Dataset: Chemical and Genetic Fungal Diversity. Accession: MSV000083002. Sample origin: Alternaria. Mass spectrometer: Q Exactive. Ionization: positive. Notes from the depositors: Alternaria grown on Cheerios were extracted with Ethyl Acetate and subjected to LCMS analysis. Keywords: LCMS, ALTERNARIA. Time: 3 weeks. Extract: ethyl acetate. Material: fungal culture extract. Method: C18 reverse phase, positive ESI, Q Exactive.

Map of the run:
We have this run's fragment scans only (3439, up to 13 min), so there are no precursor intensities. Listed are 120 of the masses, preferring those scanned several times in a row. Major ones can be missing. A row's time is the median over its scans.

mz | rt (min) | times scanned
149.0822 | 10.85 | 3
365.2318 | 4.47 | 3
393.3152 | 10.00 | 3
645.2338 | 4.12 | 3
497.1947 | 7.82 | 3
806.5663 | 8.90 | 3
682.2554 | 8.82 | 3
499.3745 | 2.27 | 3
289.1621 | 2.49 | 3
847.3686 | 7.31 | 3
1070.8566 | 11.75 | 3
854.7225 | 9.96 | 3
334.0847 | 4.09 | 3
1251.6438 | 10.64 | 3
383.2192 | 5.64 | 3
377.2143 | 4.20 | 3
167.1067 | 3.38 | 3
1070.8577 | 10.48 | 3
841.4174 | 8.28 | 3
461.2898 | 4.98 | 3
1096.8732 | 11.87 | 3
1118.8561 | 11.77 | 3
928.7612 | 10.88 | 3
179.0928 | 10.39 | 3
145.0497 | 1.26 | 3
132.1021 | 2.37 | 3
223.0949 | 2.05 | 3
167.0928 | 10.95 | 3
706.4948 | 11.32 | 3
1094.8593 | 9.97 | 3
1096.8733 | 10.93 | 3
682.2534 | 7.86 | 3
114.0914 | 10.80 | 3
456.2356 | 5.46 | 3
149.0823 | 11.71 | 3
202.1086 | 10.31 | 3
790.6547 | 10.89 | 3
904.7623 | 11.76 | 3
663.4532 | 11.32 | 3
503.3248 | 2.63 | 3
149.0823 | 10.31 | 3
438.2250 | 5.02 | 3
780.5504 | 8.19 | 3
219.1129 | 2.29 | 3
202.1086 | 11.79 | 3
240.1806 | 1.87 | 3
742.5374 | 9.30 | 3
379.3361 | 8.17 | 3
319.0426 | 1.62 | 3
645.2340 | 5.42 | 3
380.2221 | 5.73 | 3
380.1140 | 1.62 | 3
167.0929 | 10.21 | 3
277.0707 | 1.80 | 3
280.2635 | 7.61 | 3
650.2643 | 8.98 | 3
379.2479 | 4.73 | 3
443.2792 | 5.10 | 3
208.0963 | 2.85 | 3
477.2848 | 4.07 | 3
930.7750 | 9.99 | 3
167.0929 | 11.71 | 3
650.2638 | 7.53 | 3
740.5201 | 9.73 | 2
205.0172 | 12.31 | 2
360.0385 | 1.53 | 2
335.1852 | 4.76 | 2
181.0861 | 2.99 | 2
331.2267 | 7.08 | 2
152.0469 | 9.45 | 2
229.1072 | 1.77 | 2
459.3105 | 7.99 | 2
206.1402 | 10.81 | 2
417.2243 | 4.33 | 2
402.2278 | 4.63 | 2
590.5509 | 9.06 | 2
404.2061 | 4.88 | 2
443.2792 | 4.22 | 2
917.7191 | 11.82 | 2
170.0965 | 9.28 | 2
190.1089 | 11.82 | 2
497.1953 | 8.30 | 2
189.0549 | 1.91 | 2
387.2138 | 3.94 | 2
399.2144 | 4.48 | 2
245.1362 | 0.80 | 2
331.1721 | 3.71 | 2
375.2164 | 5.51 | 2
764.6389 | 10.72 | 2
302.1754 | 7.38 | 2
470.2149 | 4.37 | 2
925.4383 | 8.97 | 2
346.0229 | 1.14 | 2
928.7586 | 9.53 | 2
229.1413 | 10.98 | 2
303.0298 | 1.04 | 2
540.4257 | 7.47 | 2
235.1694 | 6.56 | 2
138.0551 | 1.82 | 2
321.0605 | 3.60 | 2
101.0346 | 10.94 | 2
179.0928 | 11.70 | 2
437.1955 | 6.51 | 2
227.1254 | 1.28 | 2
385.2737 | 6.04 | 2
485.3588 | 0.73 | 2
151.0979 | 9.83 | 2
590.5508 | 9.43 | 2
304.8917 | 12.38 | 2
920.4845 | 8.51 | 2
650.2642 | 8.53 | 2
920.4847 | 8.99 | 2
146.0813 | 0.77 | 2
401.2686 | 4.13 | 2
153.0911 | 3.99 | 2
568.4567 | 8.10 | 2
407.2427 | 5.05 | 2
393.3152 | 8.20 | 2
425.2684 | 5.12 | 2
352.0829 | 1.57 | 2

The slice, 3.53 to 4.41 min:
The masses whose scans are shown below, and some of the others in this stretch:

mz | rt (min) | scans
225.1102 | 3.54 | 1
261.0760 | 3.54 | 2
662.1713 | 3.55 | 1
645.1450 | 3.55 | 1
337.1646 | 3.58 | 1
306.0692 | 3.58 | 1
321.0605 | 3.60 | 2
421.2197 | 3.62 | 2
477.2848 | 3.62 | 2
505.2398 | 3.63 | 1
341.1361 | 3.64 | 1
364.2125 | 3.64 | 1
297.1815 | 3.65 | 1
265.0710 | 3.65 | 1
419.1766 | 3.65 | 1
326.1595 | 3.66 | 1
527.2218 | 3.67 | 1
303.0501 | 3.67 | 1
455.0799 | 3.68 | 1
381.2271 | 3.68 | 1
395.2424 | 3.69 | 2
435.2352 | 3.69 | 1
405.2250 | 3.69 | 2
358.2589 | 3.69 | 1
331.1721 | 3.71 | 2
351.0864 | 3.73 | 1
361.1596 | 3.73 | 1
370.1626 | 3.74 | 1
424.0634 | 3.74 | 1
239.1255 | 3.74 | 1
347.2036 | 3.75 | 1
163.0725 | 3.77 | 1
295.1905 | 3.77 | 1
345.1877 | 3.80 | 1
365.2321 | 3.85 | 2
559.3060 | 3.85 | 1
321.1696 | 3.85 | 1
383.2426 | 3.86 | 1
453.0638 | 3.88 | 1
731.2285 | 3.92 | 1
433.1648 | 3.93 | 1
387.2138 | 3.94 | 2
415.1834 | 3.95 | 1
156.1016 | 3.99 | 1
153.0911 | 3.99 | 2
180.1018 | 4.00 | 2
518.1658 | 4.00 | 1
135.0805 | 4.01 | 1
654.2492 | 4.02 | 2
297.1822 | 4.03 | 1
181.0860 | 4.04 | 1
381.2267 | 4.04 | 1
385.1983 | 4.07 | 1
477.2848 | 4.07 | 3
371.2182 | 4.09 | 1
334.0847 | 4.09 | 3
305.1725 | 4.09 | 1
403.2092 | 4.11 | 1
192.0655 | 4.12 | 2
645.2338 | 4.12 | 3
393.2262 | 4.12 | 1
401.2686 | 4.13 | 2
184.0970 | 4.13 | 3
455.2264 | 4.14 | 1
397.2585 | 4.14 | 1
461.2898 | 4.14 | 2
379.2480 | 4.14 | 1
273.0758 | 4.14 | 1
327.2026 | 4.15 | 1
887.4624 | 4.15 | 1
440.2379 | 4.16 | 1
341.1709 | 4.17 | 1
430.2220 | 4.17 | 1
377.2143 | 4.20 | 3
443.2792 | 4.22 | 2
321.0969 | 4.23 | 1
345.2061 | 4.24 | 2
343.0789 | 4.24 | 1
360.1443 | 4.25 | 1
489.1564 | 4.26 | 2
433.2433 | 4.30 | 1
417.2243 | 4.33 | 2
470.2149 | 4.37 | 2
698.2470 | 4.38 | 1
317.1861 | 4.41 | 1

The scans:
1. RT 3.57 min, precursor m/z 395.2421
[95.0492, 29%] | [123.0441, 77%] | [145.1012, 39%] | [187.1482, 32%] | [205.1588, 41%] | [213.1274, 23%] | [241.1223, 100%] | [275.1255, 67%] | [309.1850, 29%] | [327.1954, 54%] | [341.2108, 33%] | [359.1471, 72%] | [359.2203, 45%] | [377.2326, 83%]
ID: Ion C22H35O6+, likely [M+H]+ of C22H34O6; structure open.
Fragment ions:
  377.2326 = C22H33O5+ (loss of H2O)
  341.2108 = C22H29O3+ (loss of 3 H2O)
  327.1954 = C21H27O3+
  309.1850 = C21H25O2+
  213.1274 = C15H17O+
  205.1588 = C14H21O+
  187.1482 = C14H19+
  145.1012 = C11H13+
  123.0441 = C7H7O2+
  95.0492 = C6H7O+

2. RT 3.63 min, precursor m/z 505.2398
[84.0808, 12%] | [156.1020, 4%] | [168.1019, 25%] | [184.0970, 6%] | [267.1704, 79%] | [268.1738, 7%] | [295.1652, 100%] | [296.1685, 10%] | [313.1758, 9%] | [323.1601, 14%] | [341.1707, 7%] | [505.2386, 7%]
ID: Candidate ion formulas, none certain: C23H41N2O6S2+, score 0.73. The first would be C23H40N2O6S2 as [M+H]+. If C23H41N2O6S2+: fragments: 295.1652 C15H23N2O4+, 267.1704 C14H23N2O3+, 184.0970 C9H14NO3+, 168.1019 C9H14NO2+, 156.1020 C8H14NO2+, 84.0808 C5H10N+. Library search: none.

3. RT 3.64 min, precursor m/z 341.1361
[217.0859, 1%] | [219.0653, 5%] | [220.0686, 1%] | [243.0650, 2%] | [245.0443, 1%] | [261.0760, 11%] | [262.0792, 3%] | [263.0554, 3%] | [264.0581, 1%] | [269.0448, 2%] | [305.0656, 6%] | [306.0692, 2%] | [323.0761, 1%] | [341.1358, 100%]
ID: Best ion formula, uncertain: C18H22NaO5+. A better scan would help confirm this.
Fragment ions:
  341.1358 = precursor
  261.0760 = C14H13O5+ (loss of C4H9Na)
  243.0650 = C14H11O4+
  219.0653 = C12H11O4+
  217.0859 = C13H13O3+

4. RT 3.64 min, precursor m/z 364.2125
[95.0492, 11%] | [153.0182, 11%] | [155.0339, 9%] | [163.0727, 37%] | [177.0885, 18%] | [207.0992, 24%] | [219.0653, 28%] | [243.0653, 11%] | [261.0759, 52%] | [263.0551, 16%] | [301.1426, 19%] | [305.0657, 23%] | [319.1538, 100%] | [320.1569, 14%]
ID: Ion C20H30NO5+, likely [M+NH4]+ of C20H26O5; structure open. Some main peaks are unassigned, so the spectrum may be mixed.

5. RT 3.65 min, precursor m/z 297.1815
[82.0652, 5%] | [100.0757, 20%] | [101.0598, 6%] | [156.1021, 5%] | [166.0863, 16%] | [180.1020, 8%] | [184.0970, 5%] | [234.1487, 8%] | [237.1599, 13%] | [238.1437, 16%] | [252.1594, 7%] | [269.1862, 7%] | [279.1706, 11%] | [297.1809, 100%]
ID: Precursor loses H2O to 279.1706, CO to 269.1862, CH3NO to 252.1594, C2H4O2 to 237.1599. Candidate ion formulas, none certain: C15H25N2O4+, score 0.89. The first would be C15H24N2O4 as [M+H]+. If C15H25N2O4+: assigned product ions: 279.1706 C15H23N2O3+, 269.1862 C14H25N2O3+, 252.1594 C14H22NO3+, 238.1437 C13H20NO3+, 237.1599 C13H21N2O2+, 234.1487 C14H20NO2+, 184.0970 C9H14NO3+, 180.1020 C10H14NO2+, 166.0863 C9H12NO2+, 156.1021 C8H14NO2+, 101.0598 C5H9O2+, 100.0757 C5H10NO+, 82.0652 C5H8N+. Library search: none.

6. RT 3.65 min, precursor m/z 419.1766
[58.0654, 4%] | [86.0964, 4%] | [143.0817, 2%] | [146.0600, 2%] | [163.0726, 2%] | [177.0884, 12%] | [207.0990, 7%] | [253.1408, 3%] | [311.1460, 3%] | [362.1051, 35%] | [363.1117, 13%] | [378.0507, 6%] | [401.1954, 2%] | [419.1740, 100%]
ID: By mass alone: 143.0817 C6H11N2O2+, 86.0964 C5H12N+, 58.0654 C3H8N+. No confident formula. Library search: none.

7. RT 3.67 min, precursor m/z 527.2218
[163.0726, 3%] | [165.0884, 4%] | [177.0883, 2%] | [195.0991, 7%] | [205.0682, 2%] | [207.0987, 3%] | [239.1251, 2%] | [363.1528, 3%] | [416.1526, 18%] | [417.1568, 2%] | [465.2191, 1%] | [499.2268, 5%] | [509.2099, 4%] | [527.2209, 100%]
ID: Precursor loses CO to 499.2268. No confident formula. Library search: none.

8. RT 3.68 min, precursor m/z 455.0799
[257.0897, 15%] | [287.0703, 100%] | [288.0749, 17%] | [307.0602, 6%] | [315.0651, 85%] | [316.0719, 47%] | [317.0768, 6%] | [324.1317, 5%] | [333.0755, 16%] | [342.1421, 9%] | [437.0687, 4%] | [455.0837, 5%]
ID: No confident formula. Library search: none.

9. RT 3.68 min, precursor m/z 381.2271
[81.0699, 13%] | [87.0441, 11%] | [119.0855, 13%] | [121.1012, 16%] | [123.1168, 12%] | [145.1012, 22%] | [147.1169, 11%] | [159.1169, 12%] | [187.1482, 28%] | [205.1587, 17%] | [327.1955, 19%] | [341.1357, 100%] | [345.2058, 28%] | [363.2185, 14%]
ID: Ion C21H33O6+, likely [M+H]+ of C21H32O6; structure open.
Fragment ions:
  345.2058 = C21H29O4+ (loss of 2 H2O)
  327.1955 = C21H27O3+ (loss of 3 H2O)
  205.1587 = C14H21O+
  187.1482 = C14H19+
  159.1169 = C12H15+
  147.1169 = C11H15+
  145.1012 = C11H13+
  123.1168 = C9H15+
  121.1012 = C9H13+
  119.0855 = C9H11+
  87.0441 = C4H7O2+
  81.0699 = C6H9+

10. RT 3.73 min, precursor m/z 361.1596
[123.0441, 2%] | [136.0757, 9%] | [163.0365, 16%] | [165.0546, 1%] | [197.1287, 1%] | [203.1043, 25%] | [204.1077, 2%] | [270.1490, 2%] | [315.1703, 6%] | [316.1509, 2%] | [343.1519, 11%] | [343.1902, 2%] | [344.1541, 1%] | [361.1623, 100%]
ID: Best ion formula, uncertain: C18H26NaO6+.
Fragment ions:
  361.1623 = precursor
  343.1519 = C18H24NaO5+ (loss of H2O)
  203.1043 = C11H16NaO2+
  165.0546 = C9H9O3+
  163.0365 = C7H8NaO3+
  123.0441 = C7H7O2+

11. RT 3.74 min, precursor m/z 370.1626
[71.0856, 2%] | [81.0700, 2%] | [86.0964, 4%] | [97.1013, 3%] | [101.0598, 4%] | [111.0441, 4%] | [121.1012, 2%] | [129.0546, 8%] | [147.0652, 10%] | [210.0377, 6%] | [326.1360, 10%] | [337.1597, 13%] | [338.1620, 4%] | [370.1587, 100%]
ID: By mass alone: 147.0652 C6H11O4+, 129.0546 C6H9O3+, 121.1012 C9H13+, 111.0441 C6H7O2+, 101.0598 C5H9O2+, 97.1013 C7H13+, 86.0964 C5H12N+, 81.0700 C6H9+, 71.0856 C5H11+. Often a marker: 86.0964 (leucine or isoleucine immonium); isomers are possible. No confident formula. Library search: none.

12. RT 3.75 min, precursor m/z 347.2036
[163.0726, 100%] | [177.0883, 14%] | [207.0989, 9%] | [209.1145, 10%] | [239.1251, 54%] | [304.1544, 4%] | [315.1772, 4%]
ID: Tentatively COCNc1nc(N(COC)COC)nc(N(COC)COC)n1 (C13H26N6O5, [M+H]+).
Fragment ions:
  315.1772 = C12H23N6O4+ (loss of CH4O)
  177.0883 = C7H9N6+
  163.0726 = C6H7N6+
Chance of each structure for C13H26N6O5 [M+H]+:
  COCNc1nc(N(COC)COC)nc(N(COC)COC)n1, p=0.69
  not listed, p=0.31

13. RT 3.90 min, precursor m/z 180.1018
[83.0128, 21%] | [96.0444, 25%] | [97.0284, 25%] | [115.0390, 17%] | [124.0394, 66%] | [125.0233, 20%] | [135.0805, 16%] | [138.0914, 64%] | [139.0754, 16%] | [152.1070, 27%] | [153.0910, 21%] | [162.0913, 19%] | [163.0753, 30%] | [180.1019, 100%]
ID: Best ion formula, uncertain: C10H14NO2+.
Fragment ions:
  180.1019 = precursor
  163.0753 = C10H11O2+ (loss of NH3)
  162.0913 = C10H12NO+ (loss of H2O)
  153.0910 = C9H13O2+ (loss of HCN)
  152.1070 = C9H14NO+ (loss of CO)
  139.0754 = C8H11O2+ (loss of C2H3N)
  138.0914 = C8H12NO+ (loss of C2H2O)
  135.0805 = C9H11O+ (loss of CH3NO)
  124.0394 = C6H6NO2+ (loss of C4H8)
  97.0284 = C5H5O2+ (loss of C5H9N)
  96.0444 = C5H6NO+ (loss of C5H8O)
  83.0128 = C4H3O2+ (loss of C6H11N)

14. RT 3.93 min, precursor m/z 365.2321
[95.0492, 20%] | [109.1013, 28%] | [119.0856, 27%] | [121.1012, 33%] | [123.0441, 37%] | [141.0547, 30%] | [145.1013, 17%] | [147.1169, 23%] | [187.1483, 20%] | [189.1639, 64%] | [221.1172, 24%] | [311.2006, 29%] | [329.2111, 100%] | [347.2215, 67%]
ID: Ion formula C21H33O5+; adduct and structure open.
Fragment ions:
  347.2215 = C21H31O4+ (loss of H2O)
  329.2111 = C21H29O3+ (loss of 2 H2O)
  311.2006 = C21H27O2+ (loss of 3 H2O)
  221.1172 = C13H17O3+
  189.1639 = C14H21+
  187.1483 = C14H19+
  147.1169 = C11H15+
  145.1013 = C11H13+
  141.0547 = C7H9O3+
  123.0441 = C7H7O2+
  121.1012 = C9H13+
  119.0856 = C9H11+
  109.1013 = C8H13+
  95.0492 = C6H7O+

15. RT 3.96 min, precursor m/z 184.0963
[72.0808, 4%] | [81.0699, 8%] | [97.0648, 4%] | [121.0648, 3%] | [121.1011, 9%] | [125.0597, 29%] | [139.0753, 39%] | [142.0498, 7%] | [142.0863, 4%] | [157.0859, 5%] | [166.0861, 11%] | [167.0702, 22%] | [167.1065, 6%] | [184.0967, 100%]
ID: Ion C9H14NO3+, likely [M+H]+ of C9H13NO3; structure open.
Fragment ions:
  184.0967 = precursor
  167.0702 = C9H11O3+ (loss of NH3)
  166.0861 = C9H12NO2+ (loss of H2O)
  157.0859 = C8H13O3+ (loss of HCN)
  142.0863 = C7H12NO2+ (loss of C2H2O)
  142.0498 = C6H8NO3+ (loss of C3H6)
  139.0753 = C8H11O2+ (loss of CH3NO)
  125.0597 = C7H9O2+ (loss of C2H5NO)
  121.0648 = C8H9O+ (loss of CH5NO2)
  97.0648 = C6H9O+ (loss of C3H5NO2)
  81.0699 = C6H9+
  72.0808 = C4H10N+
Chance of each structure for C9H13NO3 [M+H]+:
  3-Aipta, CC(=O)C1=C(O)C(C(C)C)NC1=O, p=0.15
  not listed, p=0.85

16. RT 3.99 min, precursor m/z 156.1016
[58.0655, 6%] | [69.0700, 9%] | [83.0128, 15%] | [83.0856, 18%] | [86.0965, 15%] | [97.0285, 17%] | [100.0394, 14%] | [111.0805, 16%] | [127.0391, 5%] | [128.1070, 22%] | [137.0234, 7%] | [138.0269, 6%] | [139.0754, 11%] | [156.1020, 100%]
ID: Ion C8H14NO2+, likely [M+H]+ of C8H13NO2; structure open.
Fragment ions:
  156.1020 = precursor
  139.0754 = C8H11O2+ (loss of NH3)
  128.1070 = C7H14NO+ (loss of CO)
  111.0805 = C7H11O+ (loss of CH3NO)
  100.0394 = C4H6NO2+ (loss of C4H8)
  97.0285 = C5H5O2+ (loss of C3H9N)
  86.0965 = C5H12N+ (loss of C3H2O2)
  83.0856 = C6H11+ (loss of C2H3NO2)
  83.0128 = C4H3O2+ (loss of C4H11N)
  69.0700 = C5H9+ (loss of C3H5NO2)
  58.0655 = C3H8N+ (loss of C5H6O2)
Chance of each structure for C8H13NO2 [M+H]+:
  Bemegride, CCC1(C)CC(=O)NC(=O)C1, p=0.09
  3-hydroxy-2-(2-methylpropyl)-1,2-dihydropyrrol-5-one, CC(C)CC1NC(=O)C=C1O, p=0.09
  3-butan-2-ylpyrrolidine-2,5-dione, CCC(C)C1CC(=O)NC1=O, p=0.09
  not listed, p=0.73

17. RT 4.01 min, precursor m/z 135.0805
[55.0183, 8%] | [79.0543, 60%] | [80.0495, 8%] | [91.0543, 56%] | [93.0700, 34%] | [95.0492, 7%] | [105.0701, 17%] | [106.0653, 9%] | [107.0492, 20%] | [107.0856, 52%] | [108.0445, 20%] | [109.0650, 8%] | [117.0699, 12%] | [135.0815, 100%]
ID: Ion formula C9H11O+; adduct and structure open.
Fragment ions:
  135.0815 = precursor
  117.0699 = C9H9+ (loss of H2O)
  109.0650 = C7H9O+ (loss of C2H2)
  107.0856 = C8H11+ (loss of CO)
  107.0492 = C7H7O+ (loss of C2H4)
  105.0701 = C8H9+ (loss of CH2O)
  95.0492 = C6H7O+ (loss of C3H4)
  93.0700 = C7H9+ (loss of C2H2O)
  91.0543 = C7H7+ (loss of C2H4O)
  79.0543 = C6H7+ (loss of C3H4O)
  55.0183 = C3H3O+ (loss of C6H8)

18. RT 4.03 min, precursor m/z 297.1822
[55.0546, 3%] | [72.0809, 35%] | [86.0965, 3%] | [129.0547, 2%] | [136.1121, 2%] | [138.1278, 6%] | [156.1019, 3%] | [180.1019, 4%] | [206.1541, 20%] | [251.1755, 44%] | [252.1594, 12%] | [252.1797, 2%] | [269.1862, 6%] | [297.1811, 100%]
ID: Ion formula C15H25N2O4+; adduct and structure open.
Fragment ions:
  297.1811 = precursor
  269.1862 = C14H25N2O3+ (loss of CO)
  252.1594 = C14H22NO3+ (loss of CH3NO)
  251.1755 = C14H23N2O2+ (loss of CH2O2)
  206.1541 = C13H20NO+ (loss of C2H5NO3)
  180.1019 = C10H14NO2+
  156.1019 = C8H14NO2+
  138.1278 = C9H16N+
  136.1121 = C9H14N+
  129.0547 = C6H9O3+
  86.0965 = C5H12N+
  72.0809 = C4H10N+
  55.0546 = C4H7+

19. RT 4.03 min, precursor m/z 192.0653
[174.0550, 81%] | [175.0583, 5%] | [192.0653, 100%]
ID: Ion formula C10H10NO3+; adduct and structure open.
Fragment ions:
  192.0653 = precursor
  174.0550 = C10H8NO2+ (loss of H2O)

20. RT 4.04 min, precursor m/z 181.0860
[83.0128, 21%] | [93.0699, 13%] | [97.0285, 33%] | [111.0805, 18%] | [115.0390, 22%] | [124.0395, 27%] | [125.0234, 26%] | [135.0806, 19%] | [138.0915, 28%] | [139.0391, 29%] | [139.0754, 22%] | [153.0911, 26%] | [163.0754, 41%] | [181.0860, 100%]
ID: Formula only (level 4): ion C10H13O3+; adduct uncertain.
Fragment ions:
  181.0860 = precursor
  163.0754 = C10H11O2+ (loss of H2O)
  153.0911 = C9H13O2+ (loss of CO)
  139.0754 = C8H11O2+ (loss of C2H2O)
  139.0391 = C7H7O3+ (loss of C3H6)
  135.0806 = C9H11O+ (loss of CH2O2)
  125.0234 = C6H5O3+ (loss of C4H8)
  115.0390 = C5H7O3+ (loss of C5H6)
  111.0805 = C7H11O+ (loss of C3H2O2)
  97.0285 = C5H5O2+ (loss of C5H8O)
  93.0699 = C7H9+ (loss of C3H4O3)
  83.0128 = C4H3O2+ (loss of C6H10O)

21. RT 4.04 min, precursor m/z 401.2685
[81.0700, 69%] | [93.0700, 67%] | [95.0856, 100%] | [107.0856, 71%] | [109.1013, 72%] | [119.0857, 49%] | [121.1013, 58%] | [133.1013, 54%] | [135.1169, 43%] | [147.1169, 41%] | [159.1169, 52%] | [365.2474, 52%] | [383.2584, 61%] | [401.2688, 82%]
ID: Ion formula C25H37O4+; adduct and structure open.
Fragment ions:
  401.2688 = precursor
  383.2584 = C25H35O3+ (loss of H2O)
  365.2474 = C25H33O2+ (loss of 2 H2O)
  159.1169 = C12H15+
  147.1169 = C11H15+
  135.1169 = C10H15+
  133.1013 = C10H13+
  121.1013 = C9H13+
  119.0857 = C9H11+
  109.1013 = C8H13+
  107.0856 = C8H11+
  95.0856 = C7H11+
  93.0700 = C7H9+
  81.0700 = C6H9+

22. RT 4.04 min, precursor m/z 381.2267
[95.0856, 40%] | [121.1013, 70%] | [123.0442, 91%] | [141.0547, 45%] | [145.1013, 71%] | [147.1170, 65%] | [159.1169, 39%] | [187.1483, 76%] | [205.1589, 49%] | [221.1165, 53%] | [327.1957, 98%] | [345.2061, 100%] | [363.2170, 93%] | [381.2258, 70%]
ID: Ion formula C21H33O6+; adduct and structure open.
Fragment ions:
  381.2258 = precursor
  363.2170 = C21H31O5+ (loss of H2O)
  345.2061 = C21H29O4+ (loss of 2 H2O)
  327.1957 = C21H27O3+ (loss of 3 H2O)
  221.1165 = C13H17O3+
  205.1589 = C14H21O+
  187.1483 = C14H19+
  159.1169 = C12H15+
  147.1170 = C11H15+
  145.1013 = C11H13+
  141.0547 = C7H9O3+
  123.0442 = C7H7O2+
  121.1013 = C9H13+
  95.0856 = C7H11+

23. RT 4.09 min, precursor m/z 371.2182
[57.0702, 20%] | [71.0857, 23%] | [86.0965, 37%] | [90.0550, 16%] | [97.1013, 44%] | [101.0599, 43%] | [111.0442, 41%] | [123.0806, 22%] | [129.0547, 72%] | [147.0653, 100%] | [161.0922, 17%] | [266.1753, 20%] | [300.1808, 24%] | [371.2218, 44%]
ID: Best ion formula, uncertain: C18H31N2O6+. Another ion of the same compound would help confirm this.
Fragment ions:
  371.2218 = precursor
  300.1808 = C15H26NO5+ (loss of C3H5NO)
  266.1753 = C15H24NO3+
  161.0922 = C6H13N2O3+
  147.0653 = C6H11O4+
  129.0547 = C6H9O3+
  123.0806 = C8H11O+
  111.0442 = C6H7O2+
  101.0599 = C5H9O2+
  97.1013 = C7H13+
  90.0550 = C3H8NO2+
  86.0965 = C5H12N+
  71.0857 = C5H11+
  57.0702 = C4H9+

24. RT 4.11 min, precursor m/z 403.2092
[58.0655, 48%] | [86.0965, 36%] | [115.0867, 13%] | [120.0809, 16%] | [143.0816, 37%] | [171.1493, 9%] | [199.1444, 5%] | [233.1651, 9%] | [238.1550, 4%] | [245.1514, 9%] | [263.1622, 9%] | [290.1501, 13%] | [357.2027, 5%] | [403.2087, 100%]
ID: Precursor loses CH2O2 to 357.2027. Candidate ion formulas, none certain: C19H27N6O4+, score 0.70. The first would be C19H26N6O4 as [M+H]+. If C19H27N6O4+: assigned product ions: 357.2027 C18H25N6O2+, 290.1501 C15H20N3O3+, 263.1622 C12H19N6O+, 245.1514 C12H17N6+, 238.1550 C12H20N3O2+, 233.1651 C14H21N2O+, 199.1444 C10H19N2O2+, 171.1493 C9H19N2O+, 143.0816 C6H11N2O2+, 120.0809 C8H10N+, 115.0867 C5H11N2O+, 86.0965 C5H12N+, 58.0655 C3H8N+. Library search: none.

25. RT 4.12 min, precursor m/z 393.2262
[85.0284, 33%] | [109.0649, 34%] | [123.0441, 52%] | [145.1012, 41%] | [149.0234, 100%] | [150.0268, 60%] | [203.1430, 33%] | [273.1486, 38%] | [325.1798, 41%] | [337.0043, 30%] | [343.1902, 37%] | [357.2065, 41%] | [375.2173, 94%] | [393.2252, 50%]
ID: Ion C22H33O6+, likely [M+H]+ of C22H32O6; structure open. A better scan would help confirm this.
Fragment ions:
  393.2252 = precursor
  375.2173 = C22H31O5+ (loss of H2O)
  357.2065 = C22H29O4+ (loss of 2 H2O)
  343.1902 = C21H27O4+
  325.1798 = C21H25O3+
  273.1486 = C17H21O3+
  203.1430 = C14H19O+
  149.0234 = C8H5O3+
  145.1012 = C11H13+
  123.0441 = C7H7O2+
  109.0649 = C7H9O+
  85.0284 = C4H5O2+

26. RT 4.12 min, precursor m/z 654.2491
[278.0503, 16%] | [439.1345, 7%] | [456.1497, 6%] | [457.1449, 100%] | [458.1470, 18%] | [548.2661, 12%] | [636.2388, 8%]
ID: Ion C32H38FN5O7P+; neutral C32H37FN5O7P, RDBE 17; structure open.
Fragment ions:
  636.2388 = C32H36FN5O6P+ (loss of H2O)
  548.2661 = C30H35FN5O4+
  278.0503 = C14H12FO3P+•

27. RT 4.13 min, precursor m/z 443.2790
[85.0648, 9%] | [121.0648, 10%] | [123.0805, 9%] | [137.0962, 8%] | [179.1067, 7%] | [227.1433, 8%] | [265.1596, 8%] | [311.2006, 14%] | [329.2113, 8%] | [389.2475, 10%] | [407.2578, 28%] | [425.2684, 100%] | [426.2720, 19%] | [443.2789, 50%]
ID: Ion formula C27H39O5+; adduct and structure open.
Fragment ions:
  443.2789 = precursor
  425.2684 = C27H37O4+ (loss of H2O)
  407.2578 = C27H35O3+ (loss of 2 H2O)
  389.2475 = C27H33O2+ (loss of 3 H2O)
  329.2113 = C21H29O3+
  311.2006 = C21H27O2+
  265.1596 = C19H21O+
  227.1433 = C16H19O+
  179.1067 = C11H15O2+
  137.0962 = C9H13O+
  123.0805 = C8H11O+
  121.0648 = C8H9O+
  85.0648 = C5H9O+

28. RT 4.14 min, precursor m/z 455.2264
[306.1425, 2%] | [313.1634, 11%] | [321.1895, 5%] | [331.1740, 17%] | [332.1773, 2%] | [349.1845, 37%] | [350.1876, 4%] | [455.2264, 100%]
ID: Tentatively CC(C)CC1NC(=O)C(C)N(C)C(=O)CNC(=O)C(C(O)c2ccccc2)N(C)C1=O or a related isomer (C22H32N4O5, [M+Na]+).
Fragment ions:
  455.2264 = precursor
  349.1845 = C15H26N4NaO4+
  331.1740 = C15H24N4NaO3+
  321.1895 = C14H26N4NaO3+
  313.1634 = C15H22N4NaO2+
  306.1425 = C13H21N3NaO4+

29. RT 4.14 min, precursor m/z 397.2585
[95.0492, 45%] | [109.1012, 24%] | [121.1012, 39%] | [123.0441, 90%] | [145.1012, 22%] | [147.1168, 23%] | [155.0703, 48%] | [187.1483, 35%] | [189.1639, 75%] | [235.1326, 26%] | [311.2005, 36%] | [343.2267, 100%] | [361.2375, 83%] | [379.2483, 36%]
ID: Ion formula C22H37O6+; adduct and structure open.
Fragment ions:
  379.2483 = C22H35O5+ (loss of H2O)
  361.2375 = C22H33O4+ (loss of 2 H2O)
  343.2267 = C22H31O3+ (loss of 3 H2O)
  311.2005 = C21H27O2+
  235.1326 = C14H19O3+
  189.1639 = C14H21+
  187.1483 = C14H19+
  155.0703 = C8H11O3+
  147.1168 = C11H15+
  145.1012 = C11H13+
  123.0441 = C7H7O2+
  121.1012 = C9H13+
  109.1012 = C8H13+
  95.0492 = C6H7O+

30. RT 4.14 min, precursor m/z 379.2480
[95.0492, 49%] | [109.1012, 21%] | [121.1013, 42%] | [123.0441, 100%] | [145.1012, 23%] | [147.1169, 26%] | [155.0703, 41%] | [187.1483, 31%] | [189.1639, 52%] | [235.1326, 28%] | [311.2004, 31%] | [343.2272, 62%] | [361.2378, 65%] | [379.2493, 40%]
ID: Ion formula C22H35O5+; adduct and structure open. Likely class: Prenol lipids.
Fragment ions:
  379.2493 = precursor
  361.2378 = C22H33O4+ (loss of H2O)
  343.2272 = C22H31O3+ (loss of 2 H2O)
  311.2004 = C21H27O2+
  235.1326 = C14H19O3+
  189.1639 = C14H21+
  187.1483 = C14H19+
  155.0703 = C8H11O3+
  147.1169 = C11H15+
  145.1012 = C11H13+
  123.0441 = C7H7O2+
  121.1013 = C9H13+
  109.1012 = C8H13+
  95.0492 = C6H7O+

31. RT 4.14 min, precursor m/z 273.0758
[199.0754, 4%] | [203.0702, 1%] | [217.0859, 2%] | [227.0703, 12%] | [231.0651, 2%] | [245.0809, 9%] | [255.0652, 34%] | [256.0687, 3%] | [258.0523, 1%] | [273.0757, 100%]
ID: Ion formula C15H13O5+; adduct and structure open.
Fragment ions:
  273.0757 = precursor
  255.0652 = C15H11O4+ (loss of H2O)
  245.0809 = C14H13O4+ (loss of CO)
  231.0651 = C13H11O4+ (loss of C2H2O)
  227.0703 = C14H11O3+ (loss of CH2O2)
  217.0859 = C13H13O3+ (loss of C2O2)
  203.0702 = C12H11O3+ (loss of C3H2O2)
  199.0754 = C13H11O2+ (loss of C2H2O3)

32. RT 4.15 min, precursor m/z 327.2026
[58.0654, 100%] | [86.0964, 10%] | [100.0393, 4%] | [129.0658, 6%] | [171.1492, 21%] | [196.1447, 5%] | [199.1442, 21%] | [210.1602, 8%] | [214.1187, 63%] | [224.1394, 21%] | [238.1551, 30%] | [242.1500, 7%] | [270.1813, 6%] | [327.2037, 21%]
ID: Ion C15H27N4O4+, likely [M+H]+ of C15H26N4O4; structure open.
Fragment ions:
  327.2037 = precursor
  270.1813 = C13H24N3O3+ (loss of C2H3NO)
  242.1500 = C11H20N3O3+ (loss of C4H7NO)
  238.1551 = C12H20N3O2+ (loss of C3H7NO2)
  224.1394 = C11H18N3O2+
  214.1187 = C9H16N3O3+
  210.1602 = C11H20N3O+
  199.1442 = C10H19N2O2+
  196.1447 = C10H18N3O+
  171.1492 = C9H19N2O+
  129.0658 = C5H9N2O2+
  100.0393 = C4H6NO2+
  86.0964 = C5H12N+
  58.0654 = C3H8N+

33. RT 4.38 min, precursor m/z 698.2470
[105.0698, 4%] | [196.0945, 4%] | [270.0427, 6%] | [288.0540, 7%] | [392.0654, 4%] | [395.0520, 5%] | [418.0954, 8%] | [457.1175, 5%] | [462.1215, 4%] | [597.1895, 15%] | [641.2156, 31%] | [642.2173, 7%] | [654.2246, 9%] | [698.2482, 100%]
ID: By mass alone: 105.0698 C8H9+. No confident formula. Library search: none.

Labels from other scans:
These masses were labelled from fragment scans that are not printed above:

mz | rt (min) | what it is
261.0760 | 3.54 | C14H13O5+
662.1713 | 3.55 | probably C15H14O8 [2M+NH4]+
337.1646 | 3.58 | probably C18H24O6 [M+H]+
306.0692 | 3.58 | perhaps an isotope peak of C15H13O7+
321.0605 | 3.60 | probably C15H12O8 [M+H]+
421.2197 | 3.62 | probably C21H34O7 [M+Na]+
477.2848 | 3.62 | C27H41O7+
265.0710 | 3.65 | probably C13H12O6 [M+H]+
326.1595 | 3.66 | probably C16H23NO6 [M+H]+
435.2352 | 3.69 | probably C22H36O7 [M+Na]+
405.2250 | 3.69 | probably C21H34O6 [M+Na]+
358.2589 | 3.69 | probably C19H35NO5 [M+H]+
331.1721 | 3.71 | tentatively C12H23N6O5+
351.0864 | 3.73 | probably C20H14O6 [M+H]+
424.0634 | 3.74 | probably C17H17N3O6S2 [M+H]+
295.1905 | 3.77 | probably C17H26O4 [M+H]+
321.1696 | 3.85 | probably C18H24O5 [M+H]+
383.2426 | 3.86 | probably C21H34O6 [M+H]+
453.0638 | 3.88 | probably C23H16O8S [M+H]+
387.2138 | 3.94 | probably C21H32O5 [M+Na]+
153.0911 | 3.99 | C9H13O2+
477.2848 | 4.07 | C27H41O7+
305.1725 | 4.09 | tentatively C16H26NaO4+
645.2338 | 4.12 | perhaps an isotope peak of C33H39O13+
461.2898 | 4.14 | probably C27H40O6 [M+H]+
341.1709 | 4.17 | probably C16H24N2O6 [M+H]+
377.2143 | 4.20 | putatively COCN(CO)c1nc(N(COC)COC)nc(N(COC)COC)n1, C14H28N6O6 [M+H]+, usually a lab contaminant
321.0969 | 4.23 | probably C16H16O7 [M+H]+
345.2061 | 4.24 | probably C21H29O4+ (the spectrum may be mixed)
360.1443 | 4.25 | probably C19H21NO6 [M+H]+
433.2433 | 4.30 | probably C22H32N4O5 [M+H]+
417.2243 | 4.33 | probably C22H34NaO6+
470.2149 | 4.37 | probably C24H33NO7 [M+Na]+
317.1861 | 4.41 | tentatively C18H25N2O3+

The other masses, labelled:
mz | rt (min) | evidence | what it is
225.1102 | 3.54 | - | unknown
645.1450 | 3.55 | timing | probably [2M+H]+ of the molecule that gives 662.1713 (C15H14O8)
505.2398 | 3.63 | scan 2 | unknown
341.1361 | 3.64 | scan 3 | tentatively C18H22NaO5+
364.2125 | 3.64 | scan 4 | probably C20H26O5 [M+NH4]+ (the spectrum may be mixed)
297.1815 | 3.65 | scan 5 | unknown
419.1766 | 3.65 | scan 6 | unknown
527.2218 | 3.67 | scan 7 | unknown
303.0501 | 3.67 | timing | probably [M+H-H2O]+ of the molecule that gives 321.0605 (C15H12O8)
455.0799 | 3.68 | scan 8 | unknown
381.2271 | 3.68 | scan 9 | probably C21H32O6 [M+H]+
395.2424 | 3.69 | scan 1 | probably C22H34O6 [M+H]+
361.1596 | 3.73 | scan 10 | tentatively C18H26NaO6+
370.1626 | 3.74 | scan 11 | unknown
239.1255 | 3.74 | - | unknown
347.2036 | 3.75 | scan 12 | tentatively COCNc1nc(N(COC)COC)nc(N(COC)COC)n1, C13H26N6O5 [M+H]+, usually a lab contaminant
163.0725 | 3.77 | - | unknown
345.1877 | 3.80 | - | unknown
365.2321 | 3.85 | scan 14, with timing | probably [M+H-H2O]+ of the molecule that gives 383.2426 (C21H34O6)
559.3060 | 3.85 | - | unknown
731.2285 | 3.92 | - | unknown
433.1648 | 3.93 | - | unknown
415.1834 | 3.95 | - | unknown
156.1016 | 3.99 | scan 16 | probably C8H13NO2 [M+H]+
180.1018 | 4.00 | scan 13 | tentatively C10H14NO2+
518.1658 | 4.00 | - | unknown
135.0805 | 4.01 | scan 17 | C9H11O+
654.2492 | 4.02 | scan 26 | C32H38FN5O7P+
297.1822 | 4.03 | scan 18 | C15H25N2O4+
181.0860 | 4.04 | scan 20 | C10H13O3+
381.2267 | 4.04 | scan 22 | C21H33O6+
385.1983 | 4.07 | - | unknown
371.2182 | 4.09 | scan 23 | tentatively C18H31N2O6+
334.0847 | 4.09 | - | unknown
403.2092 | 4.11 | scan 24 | unknown
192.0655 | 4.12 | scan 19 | C10H10NO3+
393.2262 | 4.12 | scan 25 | probably C22H32O6 [M+H]+
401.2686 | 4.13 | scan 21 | C25H37O4+
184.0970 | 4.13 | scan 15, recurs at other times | probably C9H13NO3 [M+H]+ (perhaps background, or a peak's tail)
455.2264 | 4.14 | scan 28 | tentatively CC(C)CC1NC(=O)C(C)N(C)C(=O)CNC(=O)C(C(O)c2ccccc2)N(C)C1=O or an isomer, C22H32N4O5 [M+Na]+
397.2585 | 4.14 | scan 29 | C22H37O6+
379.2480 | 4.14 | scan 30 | C22H35O5+
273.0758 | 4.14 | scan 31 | C15H13O5+
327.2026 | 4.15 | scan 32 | probably C15H26N4O4 [M+H]+
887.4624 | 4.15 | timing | probably [2M+Na]+ of the molecule that gives 455.2264 (C22H32N4O5)
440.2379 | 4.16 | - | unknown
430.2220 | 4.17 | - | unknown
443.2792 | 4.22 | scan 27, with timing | probably [M+H-H2O]+ of the molecule that gives 461.2898 (C27H40O6)
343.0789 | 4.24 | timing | probably [M+Na]+ of the molecule that gives 321.0969 (C16H16O7)
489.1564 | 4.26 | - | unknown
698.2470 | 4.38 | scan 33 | unknown

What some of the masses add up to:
- At 3.55 min, 2 masses probably come from one molecule, C15H14O8: 662.1713 [2M+NH4]+ and 645.1450 [2M+H]+.
- At 3.60 min, 2 masses probably come from one molecule, C15H12O8: 321.0605 [M+H]+ and 303.0501 [M+H-H2O]+.
- At 3.86 min, 2 masses probably come from one molecule, C21H34O6: 383.2426 [M+H]+ and 365.2321 [M+H-H2O]+.
- At 4.14 min, 2 masses probably come from one molecule, tentatively CC(C)CC1NC(=O)C(C)N(C)C(=O)CNC(=O)C(C(O)c2ccccc2)N(C)C1=O or an isomer (C22H32N4O5): 455.2264 [M+Na]+ and 887.4624 [2M+Na]+.
- At 4.14 min, 2 masses probably come from one molecule, C27H40O6: 461.2898 [M+H]+ and 443.2792 [M+H-H2O]+.
- At 4.23 min, 2 masses probably come from one molecule, C16H16O7: 321.0969 [M+H]+ and 343.0789 [M+Na]+.